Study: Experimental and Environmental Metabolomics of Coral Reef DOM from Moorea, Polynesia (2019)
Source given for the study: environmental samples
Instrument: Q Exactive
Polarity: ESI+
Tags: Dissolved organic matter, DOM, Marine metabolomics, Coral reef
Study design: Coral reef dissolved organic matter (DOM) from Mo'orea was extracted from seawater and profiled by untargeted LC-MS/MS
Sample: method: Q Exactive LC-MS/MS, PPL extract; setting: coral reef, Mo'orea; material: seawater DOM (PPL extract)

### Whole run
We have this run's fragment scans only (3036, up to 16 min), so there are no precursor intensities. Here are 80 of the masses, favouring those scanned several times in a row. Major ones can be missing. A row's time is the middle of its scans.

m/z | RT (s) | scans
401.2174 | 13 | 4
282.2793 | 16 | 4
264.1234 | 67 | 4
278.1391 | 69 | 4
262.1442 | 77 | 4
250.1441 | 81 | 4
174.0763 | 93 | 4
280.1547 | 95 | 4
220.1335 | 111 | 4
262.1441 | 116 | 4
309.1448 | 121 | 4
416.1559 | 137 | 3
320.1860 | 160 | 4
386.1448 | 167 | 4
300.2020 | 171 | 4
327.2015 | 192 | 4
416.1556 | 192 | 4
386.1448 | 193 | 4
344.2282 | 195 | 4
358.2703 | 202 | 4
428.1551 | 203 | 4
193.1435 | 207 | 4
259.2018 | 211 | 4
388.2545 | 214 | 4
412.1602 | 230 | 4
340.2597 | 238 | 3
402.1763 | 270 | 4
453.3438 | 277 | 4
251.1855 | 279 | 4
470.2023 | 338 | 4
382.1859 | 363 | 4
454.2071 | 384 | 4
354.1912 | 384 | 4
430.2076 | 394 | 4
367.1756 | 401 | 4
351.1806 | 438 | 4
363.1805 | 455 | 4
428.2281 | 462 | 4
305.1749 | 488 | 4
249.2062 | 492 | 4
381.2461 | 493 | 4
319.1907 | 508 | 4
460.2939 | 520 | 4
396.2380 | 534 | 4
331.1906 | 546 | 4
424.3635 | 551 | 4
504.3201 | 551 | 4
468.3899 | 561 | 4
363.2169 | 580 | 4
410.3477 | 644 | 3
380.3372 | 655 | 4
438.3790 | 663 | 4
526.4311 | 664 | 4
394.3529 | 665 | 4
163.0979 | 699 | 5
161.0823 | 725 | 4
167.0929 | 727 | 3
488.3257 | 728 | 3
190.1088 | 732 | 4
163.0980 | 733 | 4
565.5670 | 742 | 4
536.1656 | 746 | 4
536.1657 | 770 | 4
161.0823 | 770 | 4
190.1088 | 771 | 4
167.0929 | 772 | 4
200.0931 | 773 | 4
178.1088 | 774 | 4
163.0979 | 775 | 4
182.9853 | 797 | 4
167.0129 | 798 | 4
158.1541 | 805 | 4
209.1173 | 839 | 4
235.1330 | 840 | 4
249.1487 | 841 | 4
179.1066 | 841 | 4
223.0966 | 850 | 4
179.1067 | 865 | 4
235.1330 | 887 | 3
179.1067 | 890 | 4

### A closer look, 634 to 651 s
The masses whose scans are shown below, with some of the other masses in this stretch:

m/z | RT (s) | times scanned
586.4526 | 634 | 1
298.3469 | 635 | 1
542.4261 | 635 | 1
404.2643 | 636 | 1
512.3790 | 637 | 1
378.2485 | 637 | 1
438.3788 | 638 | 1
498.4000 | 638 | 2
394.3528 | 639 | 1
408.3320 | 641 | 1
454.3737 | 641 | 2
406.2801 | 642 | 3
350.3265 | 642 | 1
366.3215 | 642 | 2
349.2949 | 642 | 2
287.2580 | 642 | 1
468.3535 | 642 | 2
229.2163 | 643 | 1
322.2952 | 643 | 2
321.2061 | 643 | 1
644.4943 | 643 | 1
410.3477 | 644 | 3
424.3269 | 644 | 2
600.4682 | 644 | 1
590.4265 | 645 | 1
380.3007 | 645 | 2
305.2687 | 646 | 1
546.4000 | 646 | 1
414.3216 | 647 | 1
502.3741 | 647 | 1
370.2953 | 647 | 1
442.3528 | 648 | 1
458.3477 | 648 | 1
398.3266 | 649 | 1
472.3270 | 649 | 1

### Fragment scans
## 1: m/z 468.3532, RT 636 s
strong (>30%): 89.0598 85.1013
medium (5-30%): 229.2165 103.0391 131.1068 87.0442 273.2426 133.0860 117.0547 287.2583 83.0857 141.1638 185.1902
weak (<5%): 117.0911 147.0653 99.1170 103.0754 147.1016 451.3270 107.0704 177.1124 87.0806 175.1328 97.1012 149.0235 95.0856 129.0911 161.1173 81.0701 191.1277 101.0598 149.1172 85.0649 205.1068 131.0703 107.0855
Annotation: C23H50NO8+; most likely C23H46O8 as [M+NH4]+. No structure assigned. Confidence 0.99. Class: Carboxylic acids and derivatives.
Peak formulas, by exact mass:
  83.0857: C6H11+
  85.1013: C6H13+
  87.0442: C4H7O2+
  89.0598: C4H9O2+
  99.1170: C7H15+
  103.0391: C4H7O3+
  117.0547: C5H9O3+
  117.0911: C6H13O2+
  131.1068: C7H15O2+
  133.0860: C6H13O3+
  141.1638: C10H21+
  147.0653: C6H11O4+
  185.1902: C12H25O+
  229.2165: C14H29O2+
  273.2426: C16H33O3+
  287.2583: C17H35O3+
Candidates for C23H46O8 [M+NH4]+, with the chance of each:
  CCCCCCCCCCOCCOCCOCCOCCOCCOCC(=O)OC 0.18
  CCCCCCCCCCCOCCOCCOCCOCCOCCOCC(=O)O 0.15
  CCCCCCCCCCOCCOCCOCCOCCOCCOCCC(=O)O 0.06
  none of these 0.61

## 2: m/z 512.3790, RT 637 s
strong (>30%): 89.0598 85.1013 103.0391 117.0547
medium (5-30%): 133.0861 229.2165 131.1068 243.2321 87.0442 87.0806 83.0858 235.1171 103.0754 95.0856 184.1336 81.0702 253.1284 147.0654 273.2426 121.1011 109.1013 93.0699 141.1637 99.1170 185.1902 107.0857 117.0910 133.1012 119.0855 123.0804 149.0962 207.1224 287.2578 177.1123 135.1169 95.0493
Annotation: By mass alone: 149.0962 C10H13O+, 147.0654 C6H11O4+, 141.1637 C10H21+, 135.1169 C10H15+, 133.1012 C10H13+, 133.0861 C6H13O3+, 131.1068 C7H15O2+, 123.0804 C8H11O+, 121.1011 C9H13+, 119.0855 C9H11+, 117.0910 C6H13O2+, 117.0547 C5H9O3+, 109.1013 C8H13+, 107.0857 C8H11+, 103.0754 C5H11O2+, 103.0391 C4H7O3+, 99.1170 C7H15+, 95.0856 C7H11+, 95.0493 C6H7O+, 93.0699 C7H9+, 89.0598 C4H9O2+, 87.0806 C5H11O+, 87.0442 C4H7O2+, 85.1013 C6H13+, 83.0858 C6H11+, 81.0702 C6H9+. Commonly read as 133.0861 (polyethylene glycol unit), 89.0598 (polyethylene glycol unit), though other structures fit. Tentative formulas, best first: C25H54NO9+ 0.49. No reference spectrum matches.

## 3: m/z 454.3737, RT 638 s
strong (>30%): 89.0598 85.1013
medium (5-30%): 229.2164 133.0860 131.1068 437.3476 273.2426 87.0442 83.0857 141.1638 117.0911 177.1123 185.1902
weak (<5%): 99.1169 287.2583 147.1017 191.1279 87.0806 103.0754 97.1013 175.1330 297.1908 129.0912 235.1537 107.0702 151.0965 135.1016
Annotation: Tentatively CCCCCCCCCCCOCCOCCOCCOCCOCCOCCO or a related isomer (C23H48O7, [M+NH4]+). Confidence 0.51. Class: Organooxygen compounds.
Peak formulas, by exact mass:
  83.0857: C6H11+
  85.1013: C6H13+
  87.0442: C4H7O2+
  89.0598: C4H9O2+
  99.1169: C7H15+
  117.0911: C6H13O2+
  131.1068: C7H15O2+
  133.0860: C6H13O3+
  141.1638: C10H21+
  177.1123: C8H17O4+
  185.1902: C12H25O+
  229.2164: C14H29O2+
  437.3476: C23H49O7+

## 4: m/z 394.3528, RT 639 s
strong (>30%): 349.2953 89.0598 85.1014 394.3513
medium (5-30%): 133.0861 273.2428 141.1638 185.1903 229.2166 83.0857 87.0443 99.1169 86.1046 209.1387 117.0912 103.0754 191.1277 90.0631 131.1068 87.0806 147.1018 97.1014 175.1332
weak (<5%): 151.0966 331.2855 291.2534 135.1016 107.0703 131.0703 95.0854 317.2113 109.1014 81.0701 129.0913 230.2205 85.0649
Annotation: C21H48NO5+; most likely C21H44O5 as [M+NH4]+. No structure assigned. This scan alone may not settle the call. Confidence 0.84.
Peak formulas, by exact mass:
  83.0857: C6H11+
  85.1014: C6H13+
  87.0443: C4H7O2+
  87.0806: C5H11O+
  97.1014: C7H13+
  99.1169: C7H15+
  103.0754: C5H11O2+
  117.0912: C6H13O2+
  131.1068: C7H15O2+
  141.1638: C10H21+
  147.1018: C7H15O3+
  151.0966: C6H15O4+
  175.1332: C9H19O3+
  185.1903: C12H25O+
  191.1277: C9H19O4+
  209.1387: C9H21O5+
  331.2855: C19H39O4+
  349.2953: C19H41O5+
  394.3513: C21H48NO5+ (precursor)

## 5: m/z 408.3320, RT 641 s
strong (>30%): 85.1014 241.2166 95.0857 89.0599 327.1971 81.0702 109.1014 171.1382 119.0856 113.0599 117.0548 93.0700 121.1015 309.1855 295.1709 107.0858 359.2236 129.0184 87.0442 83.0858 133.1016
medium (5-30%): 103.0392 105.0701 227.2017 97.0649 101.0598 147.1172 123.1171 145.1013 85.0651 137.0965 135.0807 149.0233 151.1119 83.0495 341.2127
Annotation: C21H46NO6+; most likely C21H42O6 as [M+NH4]+. No structure assigned. This scan alone may not settle the call. Confidence 0.90.
Peak formulas, by exact mass:
  81.0702: C6H9+
  83.0495: C5H7O+
  83.0858: C6H11+
  85.0651: C5H9O+
  85.1014: C6H13+
  87.0442: C4H7O2+
  93.0700: C7H9+
  95.0857: C7H11+
  97.0649: C6H9O+
  101.0598: C5H9O2+
  103.0392: C4H7O3+
  105.0701: C8H9+
  107.0858: C8H11+
  109.1014: C8H13+
  113.0599: C6H9O2+
  117.0548: C5H9O3+
  119.0856: C9H11+
  121.1015: C9H13+
  123.1171: C9H15+
  129.0184: C5H5O4+
  133.1016: C10H13+
  135.0807: C9H11O+
  137.0965: C9H13O+
  145.1013: C11H13+
  147.1172: C11H15+
  151.1119: C10H15O+
  171.1382: C10H19O2+

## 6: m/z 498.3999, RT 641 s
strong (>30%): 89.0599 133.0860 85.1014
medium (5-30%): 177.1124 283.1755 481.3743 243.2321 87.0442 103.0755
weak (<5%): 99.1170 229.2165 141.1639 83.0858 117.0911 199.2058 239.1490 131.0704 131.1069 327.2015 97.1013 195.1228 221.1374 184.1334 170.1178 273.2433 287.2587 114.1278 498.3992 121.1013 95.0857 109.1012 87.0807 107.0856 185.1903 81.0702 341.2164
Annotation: Tentatively CCCCCCCCCCCOCCOCCOCCOCCOCCOCCOCCO or a related isomer (C25H52O8, [M+NH4]+). Confidence 0.50. Class: Organooxygen compounds.
Peak formulas, by exact mass:
  85.1014: C6H13+
  87.0442: C4H7O2+
  89.0599: C4H9O2+
  99.1170: C7H15+
  103.0755: C5H11O2+
  133.0860: C6H13O3+
  177.1124: C8H17O4+
  243.2321: C15H31O2+
  283.1755: C12H27O7+
  481.3743: C25H53O8+
  498.3992: C25H56NO8+ (precursor)

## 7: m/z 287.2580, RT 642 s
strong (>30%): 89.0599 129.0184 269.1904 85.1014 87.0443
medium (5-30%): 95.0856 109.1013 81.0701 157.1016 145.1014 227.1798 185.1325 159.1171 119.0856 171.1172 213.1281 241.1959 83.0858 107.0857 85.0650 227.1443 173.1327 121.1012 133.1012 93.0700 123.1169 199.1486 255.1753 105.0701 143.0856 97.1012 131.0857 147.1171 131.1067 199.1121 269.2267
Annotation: Ion formula probably C17H35O3+.

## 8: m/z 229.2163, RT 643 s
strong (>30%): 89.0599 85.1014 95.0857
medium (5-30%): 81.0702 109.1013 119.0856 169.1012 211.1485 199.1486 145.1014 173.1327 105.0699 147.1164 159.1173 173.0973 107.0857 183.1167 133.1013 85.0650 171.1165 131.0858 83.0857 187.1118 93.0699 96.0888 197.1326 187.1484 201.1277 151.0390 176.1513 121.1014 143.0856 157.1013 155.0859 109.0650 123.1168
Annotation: C14H29O2+; most likely C14H28O2 as [M+H]+. No structure assigned.

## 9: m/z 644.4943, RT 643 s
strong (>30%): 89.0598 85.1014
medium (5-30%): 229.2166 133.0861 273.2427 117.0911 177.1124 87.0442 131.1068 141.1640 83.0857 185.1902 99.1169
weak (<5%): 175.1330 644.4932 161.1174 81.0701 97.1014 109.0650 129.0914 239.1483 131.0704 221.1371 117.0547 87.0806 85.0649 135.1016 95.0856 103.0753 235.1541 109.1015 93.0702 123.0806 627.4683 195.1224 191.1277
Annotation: Tentatively CCCCCCCCCCCCOCCOCCOCCOCCOCCOCCOCCOCCOCCOCCO or a related isomer (C32H66O11, [M+NH4]+). Confidence 0.52.
Peak formulas, by exact mass:
  83.0857: C6H11+
  85.1014: C6H13+
  87.0442: C4H7O2+
  89.0598: C4H9O2+
  99.1169: C7H15+
  117.0911: C6H13O2+
  131.1068: C7H15O2+
  133.0861: C6H13O3+
  141.1640: C10H21+
  177.1124: C8H17O4+
  185.1902: C12H25O+
  229.2166: C14H29O2+
  273.2427: C16H33O3+
  644.4932: C32H70NO11+ (precursor)

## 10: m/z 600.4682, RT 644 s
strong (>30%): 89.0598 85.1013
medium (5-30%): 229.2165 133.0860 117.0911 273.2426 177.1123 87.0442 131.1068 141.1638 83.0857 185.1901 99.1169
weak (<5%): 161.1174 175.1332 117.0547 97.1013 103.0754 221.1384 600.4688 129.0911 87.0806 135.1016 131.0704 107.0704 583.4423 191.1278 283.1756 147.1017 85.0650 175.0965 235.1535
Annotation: [M+NH4]+ of C30H62O10; probably Polidocanol, CCCCCCCCCCCCOCCOCCOCCOCCOCCOCCOCCOCCOCCO or a near isomer. Confidence 0.86. Class: Organooxygen compounds.
Peak formulas, by exact mass:
  83.0857: C6H11+
  85.1013: C6H13+
  87.0442: C4H7O2+
  89.0598: C4H9O2+
  99.1169: C7H15+
  117.0911: C6H13O2+
  131.1068: C7H15O2+
  133.0860: C6H13O3+
  141.1638: C10H21+
  161.1174: C8H17O3+
  177.1123: C8H17O4+
  185.1901: C12H25O+
  229.2165: C14H29O2+
  273.2426: C16H33O3+
  600.4688: C30H66NO10+ (precursor)

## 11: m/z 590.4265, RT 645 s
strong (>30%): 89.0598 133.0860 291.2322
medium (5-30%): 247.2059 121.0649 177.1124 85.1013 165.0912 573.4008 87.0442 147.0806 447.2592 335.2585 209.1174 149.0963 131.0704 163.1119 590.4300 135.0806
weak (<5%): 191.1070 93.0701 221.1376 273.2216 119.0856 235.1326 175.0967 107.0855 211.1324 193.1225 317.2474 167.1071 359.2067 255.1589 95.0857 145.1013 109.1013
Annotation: Tentatively CCCCCCCCCc1ccc(OCCOCCOCCOCCOCCOCCOCCOCCO)cc1 or a related isomer (C31H56O9, [M+NH4]+). Confidence 0.52. Class: Phenol ethers.
Peak formulas, by exact mass:
  85.1013: C6H13+
  87.0442: C4H7O2+
  93.0701: C7H9+
  121.0649: C8H9O+
  131.0704: C6H11O3+
  135.0806: C9H11O+
  147.0806: C10H11O+
  149.0963: C10H13O+
  163.1119: C11H15O+
  165.0912: C10H13O2+
  191.1070: C12H15O2+
  209.1174: C12H17O3+
  247.2059: C17H27O+
  291.2322: C19H31O2+
  447.2592: C22H39O9+
  573.4008: C31H57O9+
  590.4300: C31H60NO9+ (precursor)
Candidates for C31H56O9 [M+NH4]+, with the chance of each:
  CCCCCCCCCc1ccc(OCCOCCOCCOCCOCCOCCOCCOCCO)cc1 0.30
  CCCCCCC(C)(C)c1ccc(OCCOCCOCCOCCOCCOCCOCCOCCO)cc1 0.20
  none of these 0.50

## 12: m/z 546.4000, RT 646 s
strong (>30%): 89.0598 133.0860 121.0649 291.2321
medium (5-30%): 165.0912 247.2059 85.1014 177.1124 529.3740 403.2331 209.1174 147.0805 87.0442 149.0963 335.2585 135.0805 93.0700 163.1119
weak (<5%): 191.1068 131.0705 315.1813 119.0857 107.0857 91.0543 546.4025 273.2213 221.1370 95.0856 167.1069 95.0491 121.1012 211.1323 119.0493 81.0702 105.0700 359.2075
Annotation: Tentatively CCCCCCCCCc1ccc(OCCOCCOCCOCCOCCOCCOCCO)cc1 or a related isomer (C29H52O8, [M+NH4]+). Confidence 0.52.
Peak formulas, by exact mass:
  85.1014: C6H13+
  87.0442: C4H7O2+
  93.0700: C7H9+
  121.0649: C8H9O+
  135.0805: C9H11O+
  147.0805: C10H11O+
  149.0963: C10H13O+
  163.1119: C11H15O+
  165.0912: C10H13O2+
  209.1174: C12H17O3+
  247.2059: C17H27O+
  291.2321: C19H31O2+
  403.2331: C20H35O8+
  529.3740: C29H53O8+
  546.4025: C29H56NO8+ (precursor)
Candidates for C29H52O8 [M+NH4]+, with the chance of each:
  CCCCCCCCCc1ccc(OCCOCCOCCOCCOCCOCCOCCO)cc1 0.22
  CCCCCCC(C)(C)c1ccc(OCCOCCOCCOCCOCCOCCOCCO)cc1 0.18
  none of these 0.60

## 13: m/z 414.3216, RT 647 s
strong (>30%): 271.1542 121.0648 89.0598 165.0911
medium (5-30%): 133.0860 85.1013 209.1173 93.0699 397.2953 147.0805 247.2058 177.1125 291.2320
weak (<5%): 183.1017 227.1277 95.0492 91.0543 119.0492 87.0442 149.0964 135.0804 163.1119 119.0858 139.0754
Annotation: C23H44NO5+; most likely C23H40O5 as [M+NH4]+. No structure assigned. Confidence 1.00.
Peak formulas, by exact mass:
  85.1013: C6H13+
  93.0699: C7H9+
  121.0648: C8H9O+
  147.0805: C10H11O+
  165.0911: C10H13O2+
  183.1017: C10H15O3+
  209.1173: C12H17O3+
  271.1542: C14H23O5+
  397.2953: C23H41O5+

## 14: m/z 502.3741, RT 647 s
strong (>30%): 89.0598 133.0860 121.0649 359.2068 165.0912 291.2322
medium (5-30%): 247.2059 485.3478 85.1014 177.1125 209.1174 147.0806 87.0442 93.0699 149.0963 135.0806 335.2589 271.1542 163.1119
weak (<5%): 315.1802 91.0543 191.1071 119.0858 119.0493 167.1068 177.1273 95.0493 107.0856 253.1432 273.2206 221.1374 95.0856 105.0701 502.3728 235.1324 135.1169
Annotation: C27H52NO7+; most likely C27H48O7 as [M+NH4]+. No structure assigned. Confidence 1.00. Class: Benzene and substituted derivatives.
Peak formulas, by exact mass:
  85.1014: C6H13+
  87.0442: C4H7O2+
  93.0699: C7H9+
  121.0649: C8H9O+
  135.0806: C9H11O+
  147.0806: C10H11O+
  149.0963: C10H13O+
  163.1119: C11H15O+
  165.0912: C10H13O2+
  209.1174: C12H17O3+
  247.2059: C17H27O+
  271.1542: C14H23O5+
  359.2068: C18H31O7+
  485.3478: C27H49O7+
  502.3728: C27H52NO7+ (precursor)
Candidates for C27H48O7 [M+NH4]+, with the chance of each:
  CCCCCCC(C)(C)c1ccc(OCCOCCOCCOCCOCCOCCO)cc1 0.21
  CCCCCCCCCc1ccc(OCCOCCOCCOCCOCCOCCO)cc1 0.14
  none of these 0.65

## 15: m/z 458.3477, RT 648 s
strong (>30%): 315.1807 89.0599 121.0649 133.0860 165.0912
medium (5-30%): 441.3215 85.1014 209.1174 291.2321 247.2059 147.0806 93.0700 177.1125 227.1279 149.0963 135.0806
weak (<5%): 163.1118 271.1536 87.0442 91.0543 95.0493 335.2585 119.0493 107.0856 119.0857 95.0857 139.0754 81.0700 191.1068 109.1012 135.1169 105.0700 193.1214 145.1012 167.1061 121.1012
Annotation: C25H48NO6+; most likely C25H44O6 as [M+NH4]+. No structure assigned. Confidence 1.00. Class: Benzene and substituted derivatives.
Peak formulas, by exact mass:
  85.1014: C6H13+
  93.0700: C7H9+
  121.0649: C8H9O+
  135.0806: C9H11O+
  147.0806: C10H11O+
  149.0963: C10H13O+
  163.1118: C11H15O+
  165.0912: C10H13O2+
  209.1174: C12H17O3+
  227.1279: C12H19O4+
  247.2059: C17H27O+
  271.1536: C14H23O5+
  315.1807: C16H27O6+
  441.3215: C25H45O6+
Candidates for C25H44O6 [M+NH4]+, with the chance of each:
  CCCCCCC(C)(C)c1ccc(OCCOCCOCCOCCOCCO)cc1 0.28
  CCCCCCCCCc1ccc(OCCOCCOCCOCCOCCO)cc1 0.14
  none of these 0.58

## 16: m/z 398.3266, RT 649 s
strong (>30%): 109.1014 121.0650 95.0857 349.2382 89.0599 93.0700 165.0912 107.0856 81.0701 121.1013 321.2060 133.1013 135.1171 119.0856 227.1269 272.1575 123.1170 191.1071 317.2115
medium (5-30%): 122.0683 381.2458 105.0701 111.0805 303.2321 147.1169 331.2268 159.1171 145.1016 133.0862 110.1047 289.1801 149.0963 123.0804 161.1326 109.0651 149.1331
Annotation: C23H44NO4+; most likely C23H40O4 as [M+NH4]+. No structure assigned. Confidence 0.89.
Peak formulas, by exact mass:
  81.0701: C6H9+
  93.0700: C7H9+
  95.0857: C7H11+
  105.0701: C8H9+
  107.0856: C8H11+
  109.0651: C7H9O+
  109.1014: C8H13+
  111.0805: C7H11O+
  119.0856: C9H11+
  121.0650: C8H9O+
  121.1013: C9H13+
  123.0804: C8H11O+
  123.1170: C9H15+
  133.1013: C10H13+
  135.1171: C10H15+
  145.1016: C11H13+
  147.1169: C11H15+
  149.0963: C10H13O+
  149.1331: C11H17+
  159.1171: C12H15+
  161.1326: C12H17+
  165.0912: C10H13O2+
  191.1071: C12H15O2+
  303.2321: C20H31O2+

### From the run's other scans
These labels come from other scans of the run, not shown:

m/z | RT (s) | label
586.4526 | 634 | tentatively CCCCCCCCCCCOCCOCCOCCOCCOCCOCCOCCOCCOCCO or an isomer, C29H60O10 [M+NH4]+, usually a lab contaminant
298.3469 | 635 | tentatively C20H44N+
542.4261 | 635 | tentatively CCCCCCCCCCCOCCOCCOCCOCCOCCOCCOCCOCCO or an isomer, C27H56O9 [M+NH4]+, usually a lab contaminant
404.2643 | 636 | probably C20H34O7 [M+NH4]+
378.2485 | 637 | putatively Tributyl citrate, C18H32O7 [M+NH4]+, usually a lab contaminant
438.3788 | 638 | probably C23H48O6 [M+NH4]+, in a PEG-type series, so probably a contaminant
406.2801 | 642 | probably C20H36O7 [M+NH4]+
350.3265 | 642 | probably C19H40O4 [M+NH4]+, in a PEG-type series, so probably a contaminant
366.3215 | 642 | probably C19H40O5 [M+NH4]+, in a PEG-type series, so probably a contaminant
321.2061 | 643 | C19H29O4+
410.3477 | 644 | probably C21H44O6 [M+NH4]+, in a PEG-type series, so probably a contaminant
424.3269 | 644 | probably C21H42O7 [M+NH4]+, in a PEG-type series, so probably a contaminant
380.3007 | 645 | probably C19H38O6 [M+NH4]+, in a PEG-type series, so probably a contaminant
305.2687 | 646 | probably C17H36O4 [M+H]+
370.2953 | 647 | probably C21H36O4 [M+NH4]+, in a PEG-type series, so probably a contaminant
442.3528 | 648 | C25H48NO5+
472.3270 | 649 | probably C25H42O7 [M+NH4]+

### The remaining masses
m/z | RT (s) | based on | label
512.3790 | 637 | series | likely an ethoxylated polymer, one of a series with steps of C2H4O
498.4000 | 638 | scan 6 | tentatively CCCCCCCCCCCOCCOCCOCCOCCOCCOCCOCCO or an isomer, C25H52O8 [M+NH4]+, usually a lab contaminant
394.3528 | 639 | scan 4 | probably C21H44O5 [M+NH4]+, in a PEG-type series, so probably a contaminant
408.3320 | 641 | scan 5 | probably C21H42O6 [M+NH4]+
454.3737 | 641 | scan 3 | tentatively CCCCCCCCCCCOCCOCCOCCOCCOCCOCCO or an isomer, C23H48O7 [M+NH4]+, usually a lab contaminant
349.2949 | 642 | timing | probably [M+H]+ of the molecule that gives 366.3215 (C19H40O5), in a PEG-type series, so probably a contaminant
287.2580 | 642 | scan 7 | tentatively C17H35O3+
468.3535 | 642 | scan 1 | probably C23H46O8 [M+NH4]+, in a PEG-type series, so probably a contaminant
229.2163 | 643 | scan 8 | probably C14H28O2 [M+H]+
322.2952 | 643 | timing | probably [M+NH4]+ of the molecule that gives 305.2687 (C17H36O4)
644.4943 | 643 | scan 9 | tentatively CCCCCCCCCCCCOCCOCCOCCOCCOCCOCCOCCOCCOCCOCCO or an isomer, C32H66O11 [M+NH4]+, usually a lab contaminant
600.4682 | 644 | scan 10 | likely Polidocanol or an isomer, C30H62O10 [M+NH4]+, usually a lab contaminant
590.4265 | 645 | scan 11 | tentatively CCCCCCCCCc1ccc(OCCOCCOCCOCCOCCOCCOCCOCCO)cc1 or an isomer, C31H56O9 [M+NH4]+, usually a lab contaminant
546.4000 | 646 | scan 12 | tentatively CCCCCCCCCc1ccc(OCCOCCOCCOCCOCCOCCOCCO)cc1 or an isomer, C29H52O8 [M+NH4]+, usually a lab contaminant
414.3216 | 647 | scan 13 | probably C23H40O5 [M+NH4]+, in a PEG-type series, so probably a contaminant
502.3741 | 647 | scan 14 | probably C27H48O7 [M+NH4]+, in a PEG-type series, so probably a contaminant
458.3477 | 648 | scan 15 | probably C25H44O6 [M+NH4]+, in a PEG-type series, so probably a contaminant
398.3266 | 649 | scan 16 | probably C23H40O4 [M+NH4]+

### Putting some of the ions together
- At 642 s, 2 masses probably come from one molecule, C19H40O5, in a PEG-type series, so probably a contaminant: 366.3215 [M+NH4]+ and 349.2949 [M+H]+.
- At 646 s, 2 masses probably come from one molecule, C17H36O4: 305.2687 [M+H]+ and 322.2952 [M+NH4]+.